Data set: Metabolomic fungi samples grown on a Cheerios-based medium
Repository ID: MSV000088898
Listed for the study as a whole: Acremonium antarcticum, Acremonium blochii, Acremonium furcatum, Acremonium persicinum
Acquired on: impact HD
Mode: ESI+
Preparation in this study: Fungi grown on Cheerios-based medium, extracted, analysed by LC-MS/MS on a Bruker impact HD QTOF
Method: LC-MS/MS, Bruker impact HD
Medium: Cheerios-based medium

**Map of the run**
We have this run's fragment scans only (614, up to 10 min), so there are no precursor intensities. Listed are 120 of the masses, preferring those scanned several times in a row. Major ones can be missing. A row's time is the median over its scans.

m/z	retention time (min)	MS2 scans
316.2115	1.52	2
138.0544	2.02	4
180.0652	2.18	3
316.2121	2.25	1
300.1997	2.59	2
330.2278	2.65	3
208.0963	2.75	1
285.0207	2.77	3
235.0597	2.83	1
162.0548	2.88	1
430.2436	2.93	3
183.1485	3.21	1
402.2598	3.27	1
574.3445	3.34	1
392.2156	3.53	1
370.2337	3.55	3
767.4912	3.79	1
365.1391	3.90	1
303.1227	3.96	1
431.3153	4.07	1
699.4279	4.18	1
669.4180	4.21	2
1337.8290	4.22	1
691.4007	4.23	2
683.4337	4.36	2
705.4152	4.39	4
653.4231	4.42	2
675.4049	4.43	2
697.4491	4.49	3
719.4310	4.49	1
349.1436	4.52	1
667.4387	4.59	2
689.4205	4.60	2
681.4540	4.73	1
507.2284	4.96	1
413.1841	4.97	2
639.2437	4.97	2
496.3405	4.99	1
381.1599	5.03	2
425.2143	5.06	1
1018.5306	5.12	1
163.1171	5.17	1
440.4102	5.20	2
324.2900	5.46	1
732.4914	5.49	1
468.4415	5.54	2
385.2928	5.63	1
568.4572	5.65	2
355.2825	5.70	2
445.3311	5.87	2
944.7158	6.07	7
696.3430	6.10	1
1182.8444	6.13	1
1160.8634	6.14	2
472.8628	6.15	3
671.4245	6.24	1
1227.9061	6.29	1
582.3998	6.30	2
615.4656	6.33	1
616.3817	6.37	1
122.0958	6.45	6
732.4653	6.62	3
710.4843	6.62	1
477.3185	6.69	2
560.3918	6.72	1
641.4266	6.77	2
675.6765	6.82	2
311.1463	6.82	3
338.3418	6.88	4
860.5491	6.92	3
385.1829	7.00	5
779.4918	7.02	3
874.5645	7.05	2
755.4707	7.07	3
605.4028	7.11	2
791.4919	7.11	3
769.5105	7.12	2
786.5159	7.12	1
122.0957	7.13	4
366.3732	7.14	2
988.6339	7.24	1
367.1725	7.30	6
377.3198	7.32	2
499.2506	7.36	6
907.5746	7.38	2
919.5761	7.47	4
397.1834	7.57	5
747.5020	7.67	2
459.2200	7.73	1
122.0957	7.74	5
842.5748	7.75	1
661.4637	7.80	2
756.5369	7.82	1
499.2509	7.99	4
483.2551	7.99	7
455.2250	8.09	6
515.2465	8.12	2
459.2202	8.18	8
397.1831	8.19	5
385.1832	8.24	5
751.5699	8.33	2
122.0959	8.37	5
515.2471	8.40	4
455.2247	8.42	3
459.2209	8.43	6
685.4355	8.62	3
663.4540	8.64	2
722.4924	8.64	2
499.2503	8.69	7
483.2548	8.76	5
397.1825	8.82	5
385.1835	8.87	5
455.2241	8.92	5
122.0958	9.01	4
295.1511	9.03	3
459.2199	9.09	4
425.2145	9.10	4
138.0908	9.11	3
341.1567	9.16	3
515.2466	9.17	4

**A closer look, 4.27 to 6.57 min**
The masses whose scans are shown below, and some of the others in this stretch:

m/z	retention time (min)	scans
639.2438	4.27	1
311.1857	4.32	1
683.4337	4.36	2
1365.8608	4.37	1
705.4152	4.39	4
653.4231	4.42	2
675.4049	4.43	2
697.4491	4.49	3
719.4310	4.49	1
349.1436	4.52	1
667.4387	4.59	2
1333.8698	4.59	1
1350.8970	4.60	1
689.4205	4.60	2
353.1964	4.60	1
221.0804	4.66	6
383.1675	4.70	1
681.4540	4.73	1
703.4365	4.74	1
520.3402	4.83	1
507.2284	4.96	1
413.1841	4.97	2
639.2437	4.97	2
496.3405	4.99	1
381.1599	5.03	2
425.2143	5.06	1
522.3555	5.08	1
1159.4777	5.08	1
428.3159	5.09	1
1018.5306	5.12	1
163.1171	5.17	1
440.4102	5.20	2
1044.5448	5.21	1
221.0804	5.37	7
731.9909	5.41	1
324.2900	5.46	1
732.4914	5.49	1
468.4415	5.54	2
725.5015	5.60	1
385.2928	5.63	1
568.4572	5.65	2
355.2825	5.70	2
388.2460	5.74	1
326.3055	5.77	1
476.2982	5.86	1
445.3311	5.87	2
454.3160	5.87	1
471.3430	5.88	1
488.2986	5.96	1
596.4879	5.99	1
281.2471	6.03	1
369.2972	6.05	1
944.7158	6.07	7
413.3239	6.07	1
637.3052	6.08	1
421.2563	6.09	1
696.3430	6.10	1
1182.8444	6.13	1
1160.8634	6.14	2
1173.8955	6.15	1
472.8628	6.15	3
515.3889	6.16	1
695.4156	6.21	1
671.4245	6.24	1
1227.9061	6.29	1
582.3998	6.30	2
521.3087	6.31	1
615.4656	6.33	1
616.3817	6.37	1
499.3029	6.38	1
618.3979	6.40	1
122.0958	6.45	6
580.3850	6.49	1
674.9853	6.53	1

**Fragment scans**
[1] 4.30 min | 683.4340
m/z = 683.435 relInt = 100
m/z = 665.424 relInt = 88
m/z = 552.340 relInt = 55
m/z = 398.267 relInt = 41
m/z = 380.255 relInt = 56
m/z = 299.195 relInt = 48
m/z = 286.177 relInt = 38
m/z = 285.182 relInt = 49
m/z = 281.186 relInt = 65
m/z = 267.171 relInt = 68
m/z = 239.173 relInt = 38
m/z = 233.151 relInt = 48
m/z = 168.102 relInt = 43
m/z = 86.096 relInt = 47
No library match. Formula: undetermined. Small ions: 168.102 C9H14NO2+, 86.096 C5H12N+. Often a marker: 86.096 (leucine or isoleucine immonium); isomers are possible.

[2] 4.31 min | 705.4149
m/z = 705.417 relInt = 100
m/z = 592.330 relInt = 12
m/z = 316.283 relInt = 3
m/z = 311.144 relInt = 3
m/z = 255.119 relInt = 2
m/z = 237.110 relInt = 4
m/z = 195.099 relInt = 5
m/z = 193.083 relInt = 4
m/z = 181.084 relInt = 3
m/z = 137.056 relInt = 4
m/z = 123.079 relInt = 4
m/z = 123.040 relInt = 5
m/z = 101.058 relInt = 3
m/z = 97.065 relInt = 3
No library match. Formula: undetermined. Small ions: 97.065 C6H9O+.

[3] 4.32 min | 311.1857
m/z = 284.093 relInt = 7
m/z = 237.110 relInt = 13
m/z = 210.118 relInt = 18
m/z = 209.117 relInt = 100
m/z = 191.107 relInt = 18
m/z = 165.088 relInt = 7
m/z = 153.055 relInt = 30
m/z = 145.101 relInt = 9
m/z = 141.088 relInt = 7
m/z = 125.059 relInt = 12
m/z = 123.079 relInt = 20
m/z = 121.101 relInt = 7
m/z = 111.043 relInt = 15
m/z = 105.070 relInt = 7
Tentative composition C17H27O5+. A better scan would help confirm this. (p = 0.83).
Ranked candidates for C17H26O5 [M+H]+: Botrydial, CC(=O)OC1CC(C)C(C=O)C2(O)C1C(C)(C)CC2(C)C=O, p=0.17; not listed, p=0.83
Fragment ions: m/z 209.117 C12H17O3+; m/z 191.107 C12H15O2+; m/z 153.055 C8H9O3+; m/z 145.101 C11H13+; m/z 125.059 C7H9O2+; m/z 121.101 C9H13+; m/z 111.043 C6H7O2+; m/z 105.070 C8H9+

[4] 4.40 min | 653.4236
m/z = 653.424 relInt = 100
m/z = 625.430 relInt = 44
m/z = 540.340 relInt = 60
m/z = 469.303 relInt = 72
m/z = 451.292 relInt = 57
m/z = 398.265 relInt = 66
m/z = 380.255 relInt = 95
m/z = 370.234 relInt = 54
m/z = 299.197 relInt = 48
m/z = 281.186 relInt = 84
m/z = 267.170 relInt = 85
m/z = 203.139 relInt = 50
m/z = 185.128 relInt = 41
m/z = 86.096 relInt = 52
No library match. Formula: undetermined. Small ions: 86.096 C5H12N+. Often a marker: 86.096 (leucine or isoleucine immonium); isomers are possible.

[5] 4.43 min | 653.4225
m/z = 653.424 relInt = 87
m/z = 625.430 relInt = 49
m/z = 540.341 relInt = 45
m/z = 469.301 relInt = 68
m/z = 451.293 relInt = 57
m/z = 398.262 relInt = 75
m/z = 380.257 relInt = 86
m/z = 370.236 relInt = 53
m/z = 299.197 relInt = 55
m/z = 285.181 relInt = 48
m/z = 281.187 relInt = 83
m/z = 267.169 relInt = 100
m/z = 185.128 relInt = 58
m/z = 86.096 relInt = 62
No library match. Formula: undetermined. Small ions: 86.096 C5H12N+. Often a marker: 86.096 (leucine or isoleucine immonium); isomers are possible.

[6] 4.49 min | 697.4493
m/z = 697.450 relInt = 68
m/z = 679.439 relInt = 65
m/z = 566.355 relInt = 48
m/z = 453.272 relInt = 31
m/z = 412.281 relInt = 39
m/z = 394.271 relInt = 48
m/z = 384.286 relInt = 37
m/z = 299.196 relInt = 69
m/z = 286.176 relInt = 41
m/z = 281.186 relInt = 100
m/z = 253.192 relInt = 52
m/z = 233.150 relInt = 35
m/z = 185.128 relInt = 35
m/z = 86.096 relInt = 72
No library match. Formula: undetermined. Neutral losses: H2O to 679.439. Small ions: 86.096 C5H12N+. Often a marker: 86.096 (leucine or isoleucine immonium); isomers are possible.

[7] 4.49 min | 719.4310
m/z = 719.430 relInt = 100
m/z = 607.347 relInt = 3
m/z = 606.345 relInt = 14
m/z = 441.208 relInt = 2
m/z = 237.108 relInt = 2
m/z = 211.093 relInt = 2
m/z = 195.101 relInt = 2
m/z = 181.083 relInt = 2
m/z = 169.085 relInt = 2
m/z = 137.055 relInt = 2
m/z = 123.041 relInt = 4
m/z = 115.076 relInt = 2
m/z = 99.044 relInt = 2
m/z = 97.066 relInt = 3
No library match. Formula: undetermined. Small ions: 115.076 C6H11O2+, 99.044 C5H7O2+.

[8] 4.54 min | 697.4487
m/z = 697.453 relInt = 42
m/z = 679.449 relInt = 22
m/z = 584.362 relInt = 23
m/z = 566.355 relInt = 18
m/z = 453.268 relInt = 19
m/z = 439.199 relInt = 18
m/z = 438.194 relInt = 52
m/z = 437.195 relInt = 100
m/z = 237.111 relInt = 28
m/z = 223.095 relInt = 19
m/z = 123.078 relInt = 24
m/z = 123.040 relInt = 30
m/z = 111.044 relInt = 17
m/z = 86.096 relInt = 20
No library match. Formula: undetermined. Small ions: 111.044 C6H7O2+, 86.096 C5H12N+. Often a marker: 86.096 (leucine or isoleucine immonium); isomers are possible.

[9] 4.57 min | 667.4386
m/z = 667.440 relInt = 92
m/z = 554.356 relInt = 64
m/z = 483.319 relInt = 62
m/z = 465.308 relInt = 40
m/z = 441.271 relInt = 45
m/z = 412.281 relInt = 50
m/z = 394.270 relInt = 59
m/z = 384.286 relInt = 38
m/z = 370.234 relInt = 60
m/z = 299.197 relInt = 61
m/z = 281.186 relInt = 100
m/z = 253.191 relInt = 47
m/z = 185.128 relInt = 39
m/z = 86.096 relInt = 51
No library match. Formula: undetermined. Small ions: 86.096 C5H12N+. Often a marker: 86.096 (leucine or isoleucine immonium); isomers are possible.

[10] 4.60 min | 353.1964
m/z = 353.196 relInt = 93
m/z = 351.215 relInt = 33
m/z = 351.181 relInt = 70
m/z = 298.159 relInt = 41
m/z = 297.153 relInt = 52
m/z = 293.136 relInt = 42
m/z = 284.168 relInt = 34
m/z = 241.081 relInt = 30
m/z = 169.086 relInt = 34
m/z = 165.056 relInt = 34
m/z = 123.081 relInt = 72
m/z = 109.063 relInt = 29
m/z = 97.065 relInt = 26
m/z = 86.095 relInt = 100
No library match. Formula: undetermined. Small ions: 169.086 C9H13O3+, 97.065 C6H9O+, 86.095 C5H12N+. Often a marker: 86.095 (leucine or isoleucine immonium); isomers are possible.

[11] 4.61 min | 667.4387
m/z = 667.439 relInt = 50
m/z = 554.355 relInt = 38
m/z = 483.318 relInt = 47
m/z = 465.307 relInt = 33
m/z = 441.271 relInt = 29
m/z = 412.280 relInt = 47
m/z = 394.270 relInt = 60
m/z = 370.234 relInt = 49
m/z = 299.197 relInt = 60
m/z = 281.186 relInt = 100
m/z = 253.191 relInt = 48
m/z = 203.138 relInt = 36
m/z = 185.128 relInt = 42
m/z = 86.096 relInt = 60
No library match. Formula: undetermined. Small ions: 86.096 C5H12N+. Often a marker: 86.096 (leucine or isoleucine immonium); isomers are possible.

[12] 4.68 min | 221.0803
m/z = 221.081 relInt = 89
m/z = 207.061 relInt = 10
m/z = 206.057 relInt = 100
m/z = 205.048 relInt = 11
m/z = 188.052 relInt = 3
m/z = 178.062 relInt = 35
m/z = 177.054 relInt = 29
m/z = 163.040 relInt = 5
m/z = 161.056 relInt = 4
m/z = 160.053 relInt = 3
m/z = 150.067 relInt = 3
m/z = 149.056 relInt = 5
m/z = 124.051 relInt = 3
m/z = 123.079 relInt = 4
[M+H]+ of C12H12O4. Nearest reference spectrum Eugenitin, COc1cc2oc(C)cc(=O)c2c(O)c1C; the fit is partial, so an isomer is as likely.
Fragment ions: m/z 221.081 precursor; m/z 206.057 C11H10O4+•; m/z 205.048 C11H9O4+ (CH4 lost); m/z 178.062 C10H10O3+•; m/z 177.054 C10H9O3+ (C2H4O lost)

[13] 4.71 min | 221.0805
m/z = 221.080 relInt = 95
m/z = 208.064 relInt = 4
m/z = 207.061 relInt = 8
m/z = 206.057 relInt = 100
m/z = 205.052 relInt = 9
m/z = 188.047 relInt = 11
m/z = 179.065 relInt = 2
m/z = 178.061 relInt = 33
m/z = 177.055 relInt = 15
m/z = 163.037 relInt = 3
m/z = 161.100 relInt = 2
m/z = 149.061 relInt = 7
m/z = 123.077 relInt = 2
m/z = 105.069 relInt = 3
Tentative composition C12H13O4+. This ion alone may not settle the call. (p = 0.71).
Fragment ions: m/z 221.080 precursor; m/z 206.057 C11H10O4+•; m/z 178.061 C10H10O3+•; m/z 177.055 C10H9O3+ (C2H4O lost)

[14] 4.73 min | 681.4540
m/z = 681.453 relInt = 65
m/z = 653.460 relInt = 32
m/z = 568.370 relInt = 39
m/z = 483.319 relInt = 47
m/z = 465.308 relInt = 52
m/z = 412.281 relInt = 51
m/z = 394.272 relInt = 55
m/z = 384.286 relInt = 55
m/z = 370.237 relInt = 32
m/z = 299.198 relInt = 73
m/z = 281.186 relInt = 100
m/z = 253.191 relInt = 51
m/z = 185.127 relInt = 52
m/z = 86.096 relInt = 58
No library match. Formula: undetermined. Small ions: 86.096 C5H12N+. Often a marker: 86.096 (leucine or isoleucine immonium); isomers are possible.

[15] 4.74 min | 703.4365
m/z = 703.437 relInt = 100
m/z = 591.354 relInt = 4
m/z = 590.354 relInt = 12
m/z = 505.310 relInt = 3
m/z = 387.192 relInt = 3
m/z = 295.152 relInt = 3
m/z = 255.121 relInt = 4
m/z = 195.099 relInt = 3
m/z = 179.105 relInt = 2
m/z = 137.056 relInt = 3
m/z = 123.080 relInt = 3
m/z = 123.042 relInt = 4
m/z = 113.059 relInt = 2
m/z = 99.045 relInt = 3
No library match. Formula: undetermined.

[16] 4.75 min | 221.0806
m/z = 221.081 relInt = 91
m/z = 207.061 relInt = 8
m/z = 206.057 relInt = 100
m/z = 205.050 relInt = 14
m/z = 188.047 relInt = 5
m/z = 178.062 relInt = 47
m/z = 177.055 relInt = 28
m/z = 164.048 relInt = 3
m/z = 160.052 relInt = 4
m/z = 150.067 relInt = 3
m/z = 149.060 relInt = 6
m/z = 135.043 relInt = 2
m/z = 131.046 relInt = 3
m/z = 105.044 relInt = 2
[M+H]+ of C12H12O4. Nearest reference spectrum Eugenitin, COc1cc2oc(C)cc(=O)c2c(O)c1C; the fit is partial, so an isomer is as likely.
Fragment ions: m/z 221.081 precursor; m/z 206.057 C11H10O4+•; m/z 205.050 C11H9O4+ (CH4 lost); m/z 178.062 C10H10O3+•; m/z 177.055 C10H9O3+ (C2H4O lost); m/z 149.060 C9H9O2+ (C3H4O2 lost)

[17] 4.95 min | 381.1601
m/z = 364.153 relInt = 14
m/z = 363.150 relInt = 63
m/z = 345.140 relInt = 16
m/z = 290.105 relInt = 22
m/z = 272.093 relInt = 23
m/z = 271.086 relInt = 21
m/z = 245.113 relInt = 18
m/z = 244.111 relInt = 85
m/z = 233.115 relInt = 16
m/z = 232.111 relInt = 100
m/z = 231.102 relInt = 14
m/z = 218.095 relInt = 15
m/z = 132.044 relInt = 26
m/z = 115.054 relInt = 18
The ion is C25H21N2O2+. (p = 0.91).
Fragment ions: m/z 290.105 C18H14N2O2+•; m/z 272.093 C18H12N2O+•; m/z 271.086 C18H11N2O+; m/z 244.111 C18H14N+; m/z 232.111 C17H14N+; m/z 218.095 C16H12N+; m/z 132.044 C8H6NO+; m/z 115.054 C9H7+

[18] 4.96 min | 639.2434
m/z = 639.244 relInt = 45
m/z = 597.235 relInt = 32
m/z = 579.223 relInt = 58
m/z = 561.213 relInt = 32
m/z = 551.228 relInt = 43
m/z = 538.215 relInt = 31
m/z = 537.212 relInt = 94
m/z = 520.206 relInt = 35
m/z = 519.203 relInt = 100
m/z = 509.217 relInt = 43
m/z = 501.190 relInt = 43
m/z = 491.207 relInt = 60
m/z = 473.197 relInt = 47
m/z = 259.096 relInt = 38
[M+H]+ of C34H38O12; best candidate, uncertain: CC(=O)OC1(C)C(=O)C2=COC3(C=C2C(=C2C(=O)C(C)(OC(C)=O)C(=O)C4=COC5(CCCC(C)O5)CC42)C1=O)CCCC(C)O3. (p = 0.69).
Ranked candidates for C34H38O12 [M+H]+: CC(=O)OC1(C)C(=O)C2=COC3(C=C2C(=C2C(=O)C(C)(OC(C)=O)C(=O)C4=COC5(CCCC(C)O5)CC42)C1=O)CCCC(C)O3, p=0.69; Cochliodone H, CC(=O)OC1(C)C(=O)C2=COC(CCCC(C)O)=CC2=C(C2=C3CC4(CCCC(C)O4)OC=C3C(=O)C(C)(OC(C)=O)C2=O)C1=O, p=0.05; not listed, p=0.26
Fragment ions: m/z 639.244 precursor; m/z 579.223 C32H35O10+ (C2H4O2 lost); m/z 561.213 C32H33O9+ (C2H6O3 lost); m/z 551.228 C31H35O9+ (C3H4O3 lost); m/z 537.212 C30H33O9+; m/z 509.217 C29H33O8+; m/z 501.190 C30H29O7+; m/z 491.207 C29H31O7+; m/z 259.096 C15H15O4+

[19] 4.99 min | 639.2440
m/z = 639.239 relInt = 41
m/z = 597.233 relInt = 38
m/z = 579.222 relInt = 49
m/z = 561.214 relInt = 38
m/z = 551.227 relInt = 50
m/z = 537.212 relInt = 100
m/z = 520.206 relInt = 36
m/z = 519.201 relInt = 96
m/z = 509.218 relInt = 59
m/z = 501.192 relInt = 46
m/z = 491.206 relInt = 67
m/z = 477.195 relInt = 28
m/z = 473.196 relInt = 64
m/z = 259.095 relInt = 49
Level 3: C34H38O12 | [M+H]+ | CC(=O)OC1(C)C(=O)C2=COC3(C=C2C(=C2C(=O)C(C)(OC(C)=O)C(=O)C4=COC5(CCCC(C)O5)CC42)C1=O)CCCC(C)O3 or isomer.
Fragment ions: m/z 639.239 precursor; m/z 597.233 C32H37O11+ (C2H2O lost); m/z 579.222 C32H35O10+ (C2H4O2 lost); m/z 551.227 C31H35O9+ (C3H4O3 lost); m/z 537.212 C30H33O9+; m/z 519.201 C30H31O8+; m/z 491.206 C29H31O7+; m/z 473.196 C29H29O6+; m/z 259.095 C15H15O4+

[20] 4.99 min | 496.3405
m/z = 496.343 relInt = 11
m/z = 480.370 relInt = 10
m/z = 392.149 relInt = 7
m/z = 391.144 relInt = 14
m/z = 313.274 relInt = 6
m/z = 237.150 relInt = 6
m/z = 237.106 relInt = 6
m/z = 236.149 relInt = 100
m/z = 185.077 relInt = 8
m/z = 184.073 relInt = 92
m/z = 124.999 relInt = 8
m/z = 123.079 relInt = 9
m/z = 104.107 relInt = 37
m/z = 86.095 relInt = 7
lysophosphatidylcholine; LPC 16:0; C24H50NO7P; [M+H]+.
Fragment ions: m/z 496.343 precursor; m/z 184.073 C5H15NO4P+; m/z 124.999 C2H6O4P+; m/z 104.107 C5H14NO+; m/z 86.095 C5H12N+

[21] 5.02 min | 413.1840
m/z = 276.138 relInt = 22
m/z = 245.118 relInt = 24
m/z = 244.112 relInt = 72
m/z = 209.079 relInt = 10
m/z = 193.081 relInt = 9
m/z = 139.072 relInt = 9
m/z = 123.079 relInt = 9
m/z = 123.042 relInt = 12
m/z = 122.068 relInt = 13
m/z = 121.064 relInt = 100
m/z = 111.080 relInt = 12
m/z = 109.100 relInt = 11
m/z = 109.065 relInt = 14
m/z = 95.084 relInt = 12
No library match. Formula: undetermined. Small ions: 121.064 C8H9O+, 111.080 C7H11O+, 109.100 C8H13+, 109.065 C7H9O+.

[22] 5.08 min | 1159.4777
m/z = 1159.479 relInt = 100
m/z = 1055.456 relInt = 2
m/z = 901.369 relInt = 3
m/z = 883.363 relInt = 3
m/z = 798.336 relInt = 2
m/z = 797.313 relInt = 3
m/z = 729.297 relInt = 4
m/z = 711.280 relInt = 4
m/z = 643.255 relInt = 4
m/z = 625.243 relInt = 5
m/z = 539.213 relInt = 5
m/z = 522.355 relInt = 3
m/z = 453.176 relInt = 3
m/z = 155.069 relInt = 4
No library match. Formula: undetermined.

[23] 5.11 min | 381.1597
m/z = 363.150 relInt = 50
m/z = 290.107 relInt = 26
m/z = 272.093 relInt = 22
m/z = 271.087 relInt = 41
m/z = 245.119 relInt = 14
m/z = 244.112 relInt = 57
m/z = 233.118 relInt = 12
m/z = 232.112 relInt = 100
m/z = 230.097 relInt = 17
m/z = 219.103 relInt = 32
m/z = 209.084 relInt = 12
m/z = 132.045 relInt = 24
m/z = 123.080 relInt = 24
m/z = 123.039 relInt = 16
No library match. Formula: undetermined.

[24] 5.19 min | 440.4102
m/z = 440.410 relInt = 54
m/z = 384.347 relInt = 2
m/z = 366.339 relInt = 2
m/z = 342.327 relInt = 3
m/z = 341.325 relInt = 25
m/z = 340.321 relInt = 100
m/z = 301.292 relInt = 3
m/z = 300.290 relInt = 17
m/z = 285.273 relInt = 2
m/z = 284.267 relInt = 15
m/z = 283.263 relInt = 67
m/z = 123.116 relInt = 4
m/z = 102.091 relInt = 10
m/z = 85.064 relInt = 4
C27H54NO3+; most likely C27H53NO3 as [M+H]+. No structure assigned. (p = 0.94).
Ranked candidates for C27H53NO3 [M+H]+: CCCCCCCCCCCCCCCC(=O)OCCN1C(C)(C)CC(O)CC1(C)C (in silico), p=0.20; not listed, p=0.80
Fragment ions: m/z 440.410 precursor; m/z 340.321 C21H42NO2+; m/z 300.290 C18H38NO2+; m/z 283.263 C18H35O2+; m/z 123.116 C9H15+; m/z 102.091 C5H12NO+; m/z 85.064 C5H9O+

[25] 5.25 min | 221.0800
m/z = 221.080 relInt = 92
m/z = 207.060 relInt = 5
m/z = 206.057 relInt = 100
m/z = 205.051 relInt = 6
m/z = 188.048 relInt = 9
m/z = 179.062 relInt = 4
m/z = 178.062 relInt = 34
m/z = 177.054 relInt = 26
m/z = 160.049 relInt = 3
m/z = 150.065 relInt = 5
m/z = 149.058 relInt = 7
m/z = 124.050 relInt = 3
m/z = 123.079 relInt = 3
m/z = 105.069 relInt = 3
[M+H]+ of C12H12O4; probably Eugenitin, COc1cc2oc(C)cc(=O)c2c(O)c1C or a near isomer. (p = 0.78). Class: Benzopyrans.
Ranked candidates for C12H12O4 [M+H]+: Eugenitin, COc1cc2oc(C)cc(=O)c2c(O)c1C, p=0.31; 2,6-dimethyl-5-methoxyl-7-hydroxylchromone, COc1c(C)c(O)cc2oc(C)cc(=O)c12, p=0.06; Isoeugenitin, COc1cc(O)c2c(=O)cc(C)oc2c1C, p=0.04; not listed, p=0.59
Fragment ions: m/z 221.080 precursor; m/z 206.057 C11H10O4+•; m/z 178.062 C10H10O3+•; m/z 177.054 C10H9O3+ (C2H4O lost); m/z 149.058 C9H9O2+ (C3H4O2 lost)

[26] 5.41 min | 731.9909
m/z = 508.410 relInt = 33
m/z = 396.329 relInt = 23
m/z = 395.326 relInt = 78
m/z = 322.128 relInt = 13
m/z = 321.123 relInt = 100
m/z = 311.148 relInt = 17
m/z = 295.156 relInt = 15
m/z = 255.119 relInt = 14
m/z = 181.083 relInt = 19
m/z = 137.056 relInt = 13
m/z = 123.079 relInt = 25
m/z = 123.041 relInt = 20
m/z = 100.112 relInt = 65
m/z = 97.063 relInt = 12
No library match. Formula: undetermined. Small ions: 100.112 C6H14N+.

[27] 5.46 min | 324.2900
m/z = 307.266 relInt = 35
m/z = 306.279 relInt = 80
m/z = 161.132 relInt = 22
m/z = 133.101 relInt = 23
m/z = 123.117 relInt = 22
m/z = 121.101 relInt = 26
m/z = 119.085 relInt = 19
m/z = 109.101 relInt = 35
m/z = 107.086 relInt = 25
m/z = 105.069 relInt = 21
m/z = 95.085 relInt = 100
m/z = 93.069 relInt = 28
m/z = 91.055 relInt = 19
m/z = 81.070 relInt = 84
The ion is C20H38NO2+. (p = 1.00).
Fragment ions: m/z 306.279 C20H36NO+ (H2O lost); m/z 161.132 C12H17+; m/z 133.101 C10H13+; m/z 123.117 C9H15+; m/z 121.101 C9H13+; m/z 119.085 C9H11+; m/z 109.101 C8H13+; m/z 105.069 C8H9+; m/z 95.085 C7H11+; m/z 93.069 C7H9+; m/z 91.055 C7H7+; m/z 81.070 C6H9+

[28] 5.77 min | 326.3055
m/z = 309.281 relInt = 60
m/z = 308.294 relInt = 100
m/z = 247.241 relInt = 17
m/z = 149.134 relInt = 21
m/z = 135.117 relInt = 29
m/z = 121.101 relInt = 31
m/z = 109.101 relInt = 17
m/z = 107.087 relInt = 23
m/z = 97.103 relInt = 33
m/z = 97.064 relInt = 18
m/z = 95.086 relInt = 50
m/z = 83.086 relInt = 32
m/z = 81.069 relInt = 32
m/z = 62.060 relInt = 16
The ion is C20H40NO2+. (p = 1.00).
Fragment ions: m/z 308.294 C20H38NO+ (H2O lost); m/z 247.241 C18H31+; m/z 135.117 C10H15+; m/z 121.101 C9H13+; m/z 109.101 C8H13+; m/z 97.064 C6H9O+; m/z 83.086 C6H11+; m/z 81.069 C6H9+; m/z 62.060 C2H8NO+

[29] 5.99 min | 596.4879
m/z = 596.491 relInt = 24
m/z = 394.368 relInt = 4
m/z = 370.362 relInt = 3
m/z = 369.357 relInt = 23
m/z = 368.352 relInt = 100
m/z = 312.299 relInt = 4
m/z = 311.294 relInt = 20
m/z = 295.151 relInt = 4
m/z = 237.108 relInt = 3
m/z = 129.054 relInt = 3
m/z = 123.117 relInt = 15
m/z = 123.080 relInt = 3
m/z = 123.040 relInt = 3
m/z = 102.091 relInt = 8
Tentative composition C35H66NO6+. A better scan would help confirm this. (p = 0.89).
Fragment ions: m/z 596.491 precursor; m/z 368.352 C23H46NO2+; m/z 311.294 C20H39O2+; m/z 123.117 C9H15+; m/z 102.091 C5H12NO+

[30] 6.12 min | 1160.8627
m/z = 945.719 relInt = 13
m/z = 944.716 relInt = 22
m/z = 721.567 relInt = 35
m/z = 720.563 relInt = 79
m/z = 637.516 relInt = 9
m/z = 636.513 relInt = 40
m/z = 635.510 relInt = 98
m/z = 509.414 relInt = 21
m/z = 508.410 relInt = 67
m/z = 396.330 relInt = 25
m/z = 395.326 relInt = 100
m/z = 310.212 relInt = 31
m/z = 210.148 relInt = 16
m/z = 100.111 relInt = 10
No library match. Formula: undetermined. Small ions: 100.111 C6H14N+.

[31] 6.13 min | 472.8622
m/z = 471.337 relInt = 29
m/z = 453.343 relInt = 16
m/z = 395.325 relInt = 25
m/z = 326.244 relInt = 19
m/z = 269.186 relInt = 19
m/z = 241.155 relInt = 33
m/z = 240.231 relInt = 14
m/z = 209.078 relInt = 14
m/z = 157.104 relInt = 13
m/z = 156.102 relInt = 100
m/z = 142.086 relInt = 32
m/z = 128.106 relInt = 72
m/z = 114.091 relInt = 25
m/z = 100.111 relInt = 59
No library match. Formula: undetermined. Small ions: 156.102 C8H14NO2+, 114.091 C6H12NO+, 100.111 C6H14N+.

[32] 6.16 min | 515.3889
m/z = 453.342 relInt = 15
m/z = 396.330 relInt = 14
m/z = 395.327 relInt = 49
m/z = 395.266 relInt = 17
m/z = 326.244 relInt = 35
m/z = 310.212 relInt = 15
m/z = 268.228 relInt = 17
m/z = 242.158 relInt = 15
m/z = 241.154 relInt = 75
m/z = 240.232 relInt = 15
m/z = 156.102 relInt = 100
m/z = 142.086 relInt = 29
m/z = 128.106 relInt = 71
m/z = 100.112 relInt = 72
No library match. Tentative formulas, best first: C28H55N2O4S+, score 0.09. Small ions: 156.102 C8H14NO2+, 142.086 C7H12NO2+, 100.112 C6H14N+.

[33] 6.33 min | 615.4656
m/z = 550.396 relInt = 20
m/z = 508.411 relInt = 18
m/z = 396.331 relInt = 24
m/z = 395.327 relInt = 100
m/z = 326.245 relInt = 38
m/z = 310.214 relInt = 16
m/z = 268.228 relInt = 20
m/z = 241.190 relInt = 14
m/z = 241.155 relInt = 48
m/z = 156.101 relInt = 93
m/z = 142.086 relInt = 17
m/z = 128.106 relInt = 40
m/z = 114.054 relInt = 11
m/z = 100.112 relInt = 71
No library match. Formula: undetermined. Small ions: 142.086 C7H12NO2+, 114.054 C5H8NO2+, 100.112 C6H14N+.

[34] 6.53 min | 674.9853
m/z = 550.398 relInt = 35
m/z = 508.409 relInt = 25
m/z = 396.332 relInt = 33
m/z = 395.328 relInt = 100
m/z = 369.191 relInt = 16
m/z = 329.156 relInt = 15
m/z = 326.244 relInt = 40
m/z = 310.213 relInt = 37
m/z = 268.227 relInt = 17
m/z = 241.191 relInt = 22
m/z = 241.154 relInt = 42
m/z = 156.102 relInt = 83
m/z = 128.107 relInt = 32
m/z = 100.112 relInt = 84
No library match. Formula: undetermined. Small ions: 156.102 C8H14NO2+, 128.107 C7H14NO+, 100.112 C6H14N+.

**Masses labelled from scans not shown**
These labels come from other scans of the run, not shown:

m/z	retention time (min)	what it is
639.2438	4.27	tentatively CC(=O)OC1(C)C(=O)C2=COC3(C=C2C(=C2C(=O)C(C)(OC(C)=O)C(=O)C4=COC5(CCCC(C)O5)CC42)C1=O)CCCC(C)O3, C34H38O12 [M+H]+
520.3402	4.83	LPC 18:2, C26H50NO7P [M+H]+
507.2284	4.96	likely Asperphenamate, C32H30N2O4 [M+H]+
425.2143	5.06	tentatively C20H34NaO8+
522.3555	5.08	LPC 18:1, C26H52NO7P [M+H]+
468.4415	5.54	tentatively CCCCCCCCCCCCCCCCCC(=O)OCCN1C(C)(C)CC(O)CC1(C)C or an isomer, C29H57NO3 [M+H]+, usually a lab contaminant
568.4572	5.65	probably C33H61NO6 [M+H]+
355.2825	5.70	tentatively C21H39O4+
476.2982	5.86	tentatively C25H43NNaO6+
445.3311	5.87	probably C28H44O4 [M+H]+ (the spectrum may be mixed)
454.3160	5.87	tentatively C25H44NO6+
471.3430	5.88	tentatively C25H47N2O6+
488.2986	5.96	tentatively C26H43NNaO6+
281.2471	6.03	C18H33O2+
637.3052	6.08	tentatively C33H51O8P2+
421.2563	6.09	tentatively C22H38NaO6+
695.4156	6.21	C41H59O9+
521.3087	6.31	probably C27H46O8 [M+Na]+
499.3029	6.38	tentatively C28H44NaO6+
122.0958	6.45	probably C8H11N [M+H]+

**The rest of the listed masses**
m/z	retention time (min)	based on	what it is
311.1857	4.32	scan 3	tentatively C17H27O5+
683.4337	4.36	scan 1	unknown
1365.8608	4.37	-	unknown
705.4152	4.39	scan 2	unknown
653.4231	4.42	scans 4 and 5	unknown
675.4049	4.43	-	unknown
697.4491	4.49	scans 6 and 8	unknown
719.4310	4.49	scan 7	unknown
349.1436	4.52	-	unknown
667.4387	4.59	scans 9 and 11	unknown
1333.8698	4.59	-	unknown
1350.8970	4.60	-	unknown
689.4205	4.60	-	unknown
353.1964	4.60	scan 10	unknown
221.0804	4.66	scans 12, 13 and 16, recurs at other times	tentatively Eugenitin or an isomer, C12H12O4 [M+H]+ (perhaps background, or a peak's tail)
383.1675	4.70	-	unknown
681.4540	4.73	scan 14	unknown
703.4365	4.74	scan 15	unknown
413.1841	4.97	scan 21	unknown
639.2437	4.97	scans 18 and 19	tentatively CC(=O)OC1(C)C(=O)C2=COC3(C=C2C(=C2C(=O)C(C)(OC(C)=O)C(=O)C4=COC5(CCCC(C)O5)CC42)C1=O)CCCC(C)O3, C34H38O12 [M+H]+
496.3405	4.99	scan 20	LPC 16:0, C24H50NO7P [M+H]+
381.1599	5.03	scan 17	C25H21N2O2+
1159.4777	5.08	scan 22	unknown
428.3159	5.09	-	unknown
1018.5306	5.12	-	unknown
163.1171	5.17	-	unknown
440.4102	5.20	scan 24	probably C27H53NO3 [M+H]+
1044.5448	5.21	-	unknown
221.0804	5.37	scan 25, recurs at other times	likely Eugenitin or an isomer, C12H12O4 [M+H]+ (perhaps background, or a peak's tail)
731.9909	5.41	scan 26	unknown
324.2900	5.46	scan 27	C20H38NO2+
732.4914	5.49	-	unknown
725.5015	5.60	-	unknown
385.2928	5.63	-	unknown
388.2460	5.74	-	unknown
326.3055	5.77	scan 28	C20H40NO2+
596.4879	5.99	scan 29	tentatively C35H66NO6+
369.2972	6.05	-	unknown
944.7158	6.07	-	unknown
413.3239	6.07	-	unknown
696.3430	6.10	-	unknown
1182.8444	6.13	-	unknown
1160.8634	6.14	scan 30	unknown
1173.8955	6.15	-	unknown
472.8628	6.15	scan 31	unknown
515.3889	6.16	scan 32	unknown
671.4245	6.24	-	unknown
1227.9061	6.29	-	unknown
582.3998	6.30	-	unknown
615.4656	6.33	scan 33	unknown
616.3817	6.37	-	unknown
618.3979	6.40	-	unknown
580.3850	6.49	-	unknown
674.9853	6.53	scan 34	unknown